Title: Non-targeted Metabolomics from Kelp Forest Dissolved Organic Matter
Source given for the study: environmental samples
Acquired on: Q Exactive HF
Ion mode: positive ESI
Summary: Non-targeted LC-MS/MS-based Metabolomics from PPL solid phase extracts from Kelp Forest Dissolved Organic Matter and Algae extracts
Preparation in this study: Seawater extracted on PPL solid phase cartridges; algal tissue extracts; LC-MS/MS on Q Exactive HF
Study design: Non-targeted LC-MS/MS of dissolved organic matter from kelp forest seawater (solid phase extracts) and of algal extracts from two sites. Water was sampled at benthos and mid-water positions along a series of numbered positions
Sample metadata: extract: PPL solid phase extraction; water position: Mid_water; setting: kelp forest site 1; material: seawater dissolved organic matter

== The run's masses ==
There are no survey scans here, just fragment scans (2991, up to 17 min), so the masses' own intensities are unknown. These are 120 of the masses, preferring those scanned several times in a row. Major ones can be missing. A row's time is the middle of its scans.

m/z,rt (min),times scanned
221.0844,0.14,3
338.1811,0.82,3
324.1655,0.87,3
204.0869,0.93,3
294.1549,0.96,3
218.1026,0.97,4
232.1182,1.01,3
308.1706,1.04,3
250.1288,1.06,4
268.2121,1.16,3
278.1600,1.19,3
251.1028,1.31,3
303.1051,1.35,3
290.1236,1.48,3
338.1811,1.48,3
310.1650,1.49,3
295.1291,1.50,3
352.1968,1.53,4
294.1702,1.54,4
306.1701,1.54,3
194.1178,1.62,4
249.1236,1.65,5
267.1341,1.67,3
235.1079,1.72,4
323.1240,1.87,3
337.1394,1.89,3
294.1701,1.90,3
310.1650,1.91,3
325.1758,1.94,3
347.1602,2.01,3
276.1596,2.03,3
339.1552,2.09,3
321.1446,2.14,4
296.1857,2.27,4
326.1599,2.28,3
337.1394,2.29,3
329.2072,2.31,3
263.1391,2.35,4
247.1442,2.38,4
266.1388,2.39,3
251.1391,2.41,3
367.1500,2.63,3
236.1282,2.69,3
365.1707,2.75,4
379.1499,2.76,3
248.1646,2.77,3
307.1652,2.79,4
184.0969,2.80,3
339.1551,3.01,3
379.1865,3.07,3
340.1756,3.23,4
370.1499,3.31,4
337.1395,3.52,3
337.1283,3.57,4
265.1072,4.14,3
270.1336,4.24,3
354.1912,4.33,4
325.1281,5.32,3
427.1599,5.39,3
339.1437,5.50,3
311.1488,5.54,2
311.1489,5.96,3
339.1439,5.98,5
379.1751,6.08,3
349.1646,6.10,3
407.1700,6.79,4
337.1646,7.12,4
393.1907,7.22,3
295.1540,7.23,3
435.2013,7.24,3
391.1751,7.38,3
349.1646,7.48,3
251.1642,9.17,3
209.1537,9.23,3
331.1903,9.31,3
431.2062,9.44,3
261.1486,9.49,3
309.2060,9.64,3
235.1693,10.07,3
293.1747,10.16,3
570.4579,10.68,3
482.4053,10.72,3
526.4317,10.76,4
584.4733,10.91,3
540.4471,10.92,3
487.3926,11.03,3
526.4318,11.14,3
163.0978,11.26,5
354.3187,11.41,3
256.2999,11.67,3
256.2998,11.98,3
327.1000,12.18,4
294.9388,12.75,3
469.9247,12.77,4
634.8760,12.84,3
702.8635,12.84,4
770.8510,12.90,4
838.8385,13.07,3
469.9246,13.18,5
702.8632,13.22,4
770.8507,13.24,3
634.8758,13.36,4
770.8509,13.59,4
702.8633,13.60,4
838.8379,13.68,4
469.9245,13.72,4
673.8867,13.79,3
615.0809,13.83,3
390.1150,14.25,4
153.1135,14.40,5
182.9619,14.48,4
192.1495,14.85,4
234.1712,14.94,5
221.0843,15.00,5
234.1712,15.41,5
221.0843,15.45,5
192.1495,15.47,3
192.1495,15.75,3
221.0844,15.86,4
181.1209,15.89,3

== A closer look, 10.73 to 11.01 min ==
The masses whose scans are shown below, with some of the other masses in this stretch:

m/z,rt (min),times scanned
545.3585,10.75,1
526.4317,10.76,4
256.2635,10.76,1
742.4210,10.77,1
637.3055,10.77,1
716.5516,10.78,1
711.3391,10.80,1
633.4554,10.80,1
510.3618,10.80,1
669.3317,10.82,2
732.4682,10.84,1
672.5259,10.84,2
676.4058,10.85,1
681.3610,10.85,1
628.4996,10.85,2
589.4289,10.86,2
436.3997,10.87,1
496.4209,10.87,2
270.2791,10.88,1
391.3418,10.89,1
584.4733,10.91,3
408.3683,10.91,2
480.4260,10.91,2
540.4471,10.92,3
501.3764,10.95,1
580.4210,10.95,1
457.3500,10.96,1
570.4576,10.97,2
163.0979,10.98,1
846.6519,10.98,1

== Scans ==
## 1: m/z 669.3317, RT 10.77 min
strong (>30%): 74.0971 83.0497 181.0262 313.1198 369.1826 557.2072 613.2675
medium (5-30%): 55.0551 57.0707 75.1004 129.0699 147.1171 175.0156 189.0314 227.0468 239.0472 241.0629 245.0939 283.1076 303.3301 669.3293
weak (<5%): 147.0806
C34H55O9P2+; most likely C34H54O9P2 as [M+H]+. No structure assigned.
Annotated peaks:
669.3293 C34H55O9P2+ precursor
557.2072 C26H39O9P2+
369.1826 C19H30O5P+
313.1198 C15H22O5P+
245.0939 C11H18O4P+
241.0629 C11H14O4P+
239.0472 C11H12O4P+
227.0468 C10H12O4P+
189.0314 C7H10O4P+
181.0262 C5H10O5P+
175.0156 C6H8O4P+
147.1171 C11H15+
147.0806 C10H11O+
129.0699 C10H9+
83.0497 C5H7O+
57.0707 C4H9+
55.0551 C4H7+
Chance of each structure for C34H54O9P2 [M+H]+:
COP(=O)(OCC1(CO)COP(=O)(Oc2ccc(C(C)(C)C)cc2C(C)(C)C)OC1)Oc1ccc(C(C)(C)C)cc1C(C)(C)C (in silico) 0.19
not listed 0.81

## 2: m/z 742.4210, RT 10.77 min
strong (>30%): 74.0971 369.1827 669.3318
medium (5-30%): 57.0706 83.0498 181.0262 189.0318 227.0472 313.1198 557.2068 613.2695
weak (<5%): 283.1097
By mass alone: 83.0498 C5H7O+, 74.0971 C4H12N+.

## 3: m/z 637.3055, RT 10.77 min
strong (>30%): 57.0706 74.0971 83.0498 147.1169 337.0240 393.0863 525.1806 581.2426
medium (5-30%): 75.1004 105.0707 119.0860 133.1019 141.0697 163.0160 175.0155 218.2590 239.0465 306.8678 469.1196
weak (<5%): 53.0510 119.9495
Tentatively CC(C)(C)c1ccc(OP2(=O)OCC3(CO2)COP(=O)(Oc2ccc(C(C)(C)C)cc2C(C)(C)C)OC3)c(C(C)(C)C)c1 (C33H50O8P2, [M+H]+).
Annotated peaks:
581.2426 C29H43O8P2+ (C4H8 lost)
525.1806 C25H35O8P2+
469.1196 C21H27O8P2+
393.0863 C15H23O8P2+
337.0240 C11H15O8P2+
239.0465 C11H12O4P+
175.0155 C6H8O4P+
163.0160 C5H8O4P+
147.1169 C11H15+
141.0697 C11H9+
133.1019 C10H13+
119.0860 C9H11+
105.0707 C8H9+
83.0498 C5H7O+
57.0706 C4H9+
Chance of each structure for C33H50O8P2 [M+H]+:
CC(C)(C)c1ccc(OP2(=O)OCC3(CO2)COP(=O)(Oc2ccc(C(C)(C)C)cc2C(C)(C)C)OC3)c(C(C)(C)C)c1 0.63
not listed 0.37

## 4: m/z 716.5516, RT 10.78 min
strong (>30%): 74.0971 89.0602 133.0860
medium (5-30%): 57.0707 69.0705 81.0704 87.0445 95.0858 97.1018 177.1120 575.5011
The ion is C36H78NO12+. Class: Organooxygen compounds.
Annotated peaks:
177.1120 C8H17O4+
133.0860 C6H13O3+
97.1018 C7H13+
95.0858 C7H11+
89.0602 C4H9O2+
87.0445 C4H7O2+
81.0704 C6H9+
69.0705 C5H9+
57.0707 C4H9+

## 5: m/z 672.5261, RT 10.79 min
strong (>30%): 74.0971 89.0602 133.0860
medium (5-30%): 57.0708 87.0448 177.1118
Tentative composition C34H74NO11+.
Annotated peaks:
177.1118 C8H17O4+
133.0860 C6H13O3+
89.0602 C4H9O2+
87.0448 C4H7O2+
57.0708 C4H9+

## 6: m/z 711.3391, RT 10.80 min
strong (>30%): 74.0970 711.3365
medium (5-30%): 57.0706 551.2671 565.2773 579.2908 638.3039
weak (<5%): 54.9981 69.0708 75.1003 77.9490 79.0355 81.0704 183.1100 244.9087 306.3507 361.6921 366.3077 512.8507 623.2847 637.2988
By mass alone: 81.0704 C6H9+, 74.0970 C4H12N+.

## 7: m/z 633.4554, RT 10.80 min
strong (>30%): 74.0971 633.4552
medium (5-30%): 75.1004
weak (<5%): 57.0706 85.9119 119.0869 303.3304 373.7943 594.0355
Tentative composition C32H66NaO10+. Another ion of the same compound would help confirm this.

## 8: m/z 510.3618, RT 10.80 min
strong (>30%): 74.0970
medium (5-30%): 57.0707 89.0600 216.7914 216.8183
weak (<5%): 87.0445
Ranked ion formulas (unconfirmed): C29H52NO4S+, score 0.11. By mass alone: 89.0600 C4H9O2+, 74.0970 C4H12N+.

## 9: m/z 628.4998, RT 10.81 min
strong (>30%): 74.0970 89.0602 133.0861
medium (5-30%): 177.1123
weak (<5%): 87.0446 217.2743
Tentative composition C32H70NO10+. Class: Organooxygen compounds.
Annotated peaks:
177.1123 C8H17O4+
133.0861 C6H13O3+
89.0602 C4H9O2+
87.0446 C4H7O2+

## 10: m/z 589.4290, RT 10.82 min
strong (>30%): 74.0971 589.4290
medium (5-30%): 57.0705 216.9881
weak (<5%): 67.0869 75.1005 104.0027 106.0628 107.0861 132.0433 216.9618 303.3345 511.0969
Tentative composition C30H62NaO9+. Another ion of the same compound would help confirm this.

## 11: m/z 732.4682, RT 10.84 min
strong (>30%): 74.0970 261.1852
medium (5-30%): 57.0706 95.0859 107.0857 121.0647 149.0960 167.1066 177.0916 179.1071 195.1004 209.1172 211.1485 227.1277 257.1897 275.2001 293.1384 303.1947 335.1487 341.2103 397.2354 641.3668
Tentative composition C41H66NO10+. This scan alone may not settle the call.
Annotated peaks:
293.1384 C16H21O5+
261.1852 C17H25O2+
257.1897 C18H25O+
227.1277 C12H19O4+
211.1485 C16H19+
209.1172 C12H17O3+
179.1071 C11H15O2+
177.0916 C11H13O2+
167.1066 C10H15O2+
149.0960 C10H13O+
121.0647 C8H9O+
107.0857 C8H11+
95.0859 C7H11+
74.0970 C4H12N+
57.0706 C4H9+

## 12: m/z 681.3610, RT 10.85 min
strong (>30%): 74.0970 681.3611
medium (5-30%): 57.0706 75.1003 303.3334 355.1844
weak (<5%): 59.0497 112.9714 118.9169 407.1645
By mass alone: 74.0970 C4H12N+, 59.0497 C3H7O+.

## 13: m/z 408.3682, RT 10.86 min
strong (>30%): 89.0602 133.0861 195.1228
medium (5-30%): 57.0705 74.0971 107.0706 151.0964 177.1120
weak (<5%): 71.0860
[M+NH4]+ of C22H46O5; a weak lead is 2-[2-[2-(2-tetradecoxyethoxy)ethoxy]ethoxy]ethanol, CCCCCCCCCCCCCCOCCOCCOCCOCCO or something close to it. Class: Organooxygen compounds.
Annotated peaks:
195.1228 C8H19O5+
151.0964 C6H15O4+
107.0706 C4H11O3+
71.0860 C5H11+
57.0705 C4H9+

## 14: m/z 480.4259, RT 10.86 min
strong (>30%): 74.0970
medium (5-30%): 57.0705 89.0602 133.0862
Tentative composition C26H58NO6+. Class: Organooxygen compounds.
Annotated peaks:
57.0705 C4H9+

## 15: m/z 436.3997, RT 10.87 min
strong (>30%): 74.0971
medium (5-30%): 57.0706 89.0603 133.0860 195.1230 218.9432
Tentative composition C24H54NO5+. Class: Organooxygen compounds.
Annotated peaks:
195.1230 C8H19O5+
57.0706 C4H9+

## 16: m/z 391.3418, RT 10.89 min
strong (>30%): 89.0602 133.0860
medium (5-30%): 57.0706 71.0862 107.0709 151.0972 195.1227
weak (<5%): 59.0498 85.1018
Comes out with scan 13, and the two masses fit one molecule, C22H46O5, as [M+NH4]+ there and [M+H]+ here. Likely 2-[2-[2-(2-tetradecoxyethoxy)ethoxy]ethoxy]ethanol, CCCCCCCCCCCCCCOCCOCCOCCOCCO or a close isomer (C22H46O5, [M+H]+). Class: Organooxygen compounds.
Annotated peaks:
195.1227 C8H19O5+
151.0972 C6H15O4+
107.0709 C4H11O3+
85.1018 C6H13+
71.0862 C5H11+
59.0498 C3H7O+
57.0706 C4H9+

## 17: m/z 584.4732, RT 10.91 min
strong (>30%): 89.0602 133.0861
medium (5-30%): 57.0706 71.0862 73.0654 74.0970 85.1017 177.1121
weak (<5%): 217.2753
The ion is C30H66NO9+. Class: Organooxygen compounds.
Annotated peaks:
177.1121 C8H17O4+
133.0861 C6H13O3+
89.0602 C4H9O2+
85.1017 C6H13+
73.0654 C4H9O+
71.0862 C5H11+
57.0706 C4H9+

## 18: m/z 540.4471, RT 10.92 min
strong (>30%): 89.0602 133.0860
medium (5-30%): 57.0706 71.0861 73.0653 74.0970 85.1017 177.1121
The ion is C28H62NO8+. Class: Organooxygen compounds.
Annotated peaks:
85.1017 C6H13+
73.0653 C4H9O+
71.0861 C5H11+
57.0706 C4H9+

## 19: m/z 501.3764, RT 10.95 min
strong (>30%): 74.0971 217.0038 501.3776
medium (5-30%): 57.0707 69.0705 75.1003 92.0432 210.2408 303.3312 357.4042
The ion is C26H54NaO7+. Another ion of the same compound would help confirm this. Much of the strong signal is not assigned to this ion.

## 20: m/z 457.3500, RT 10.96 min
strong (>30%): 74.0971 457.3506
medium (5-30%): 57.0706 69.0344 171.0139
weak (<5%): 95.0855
The ion is C24H50NaO6+. Another ion of the same compound would help confirm this.

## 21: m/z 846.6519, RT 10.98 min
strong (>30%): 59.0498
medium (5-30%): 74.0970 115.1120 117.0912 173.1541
By mass alone: 173.1541 C10H21O2+, 117.0912 C6H13O2+, 115.1120 C7H15O+, 74.0970 C4H12N+.

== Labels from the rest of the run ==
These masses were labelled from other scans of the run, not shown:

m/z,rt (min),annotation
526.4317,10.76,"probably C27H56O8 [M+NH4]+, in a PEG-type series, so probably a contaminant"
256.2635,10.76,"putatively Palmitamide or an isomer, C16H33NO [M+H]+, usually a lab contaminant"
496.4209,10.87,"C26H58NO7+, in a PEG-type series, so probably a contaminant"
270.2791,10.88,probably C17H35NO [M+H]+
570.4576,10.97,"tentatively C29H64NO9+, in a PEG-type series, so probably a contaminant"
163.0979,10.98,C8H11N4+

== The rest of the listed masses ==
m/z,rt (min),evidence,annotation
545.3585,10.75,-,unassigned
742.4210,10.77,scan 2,unassigned
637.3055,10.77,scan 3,"tentatively CC(C)(C)c1ccc(OP2(=O)OCC3(CO2)COP(=O)(Oc2ccc(C(C)(C)C)cc2C(C)(C)C)OC3)c(C(C)(C)C)c1, C33H50O8P2 [M+H]+, usually a lab contaminant"
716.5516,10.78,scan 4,"C36H78NO12+, in a PEG-type series, so probably a contaminant"
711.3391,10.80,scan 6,unassigned
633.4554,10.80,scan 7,tentatively C32H66NaO10+
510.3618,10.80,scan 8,unassigned
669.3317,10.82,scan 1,probably C34H54O9P2 [M+H]+
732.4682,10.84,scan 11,tentatively C41H66NO10+
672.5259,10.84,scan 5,"tentatively C34H74NO11+, in a PEG-type series, so probably a contaminant"
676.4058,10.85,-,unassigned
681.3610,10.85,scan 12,unassigned
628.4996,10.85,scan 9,"tentatively C32H70NO10+, in a PEG-type series, so probably a contaminant"
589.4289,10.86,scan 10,tentatively C30H62NaO9+
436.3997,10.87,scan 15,"tentatively C24H54NO5+, in a PEG-type series, so probably a contaminant"
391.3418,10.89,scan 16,"likely 2-[2-[2-(2-tetradecoxyethoxy)ethoxy]ethoxy]ethanol or an isomer, C22H46O5 [M+H]+, usually a lab contaminant"
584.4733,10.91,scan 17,"C30H66NO9+, in a PEG-type series, so probably a contaminant"
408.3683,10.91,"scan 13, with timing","probably [M+NH4]+ of the molecule that gives 391.3418 (C22H46O5), usually a lab contaminant"
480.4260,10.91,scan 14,"tentatively C26H58NO6+, in a PEG-type series, so probably a contaminant"
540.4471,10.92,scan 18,"C28H62NO8+, in a PEG-type series, so probably a contaminant"
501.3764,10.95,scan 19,probably C26H54NaO7+ (the spectrum may be mixed)
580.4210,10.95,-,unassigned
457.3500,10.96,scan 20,probably C24H50NaO6+
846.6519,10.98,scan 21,unassigned

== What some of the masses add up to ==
- At 10.89 min, 2 masses probably come from one molecule, likely 2-[2-[2-(2-tetradecoxyethoxy)ethoxy]ethoxy]ethanol or an isomer (C22H46O5), usually a lab contaminant: 391.3418 [M+H]+ and 408.3683 [M+NH4]+.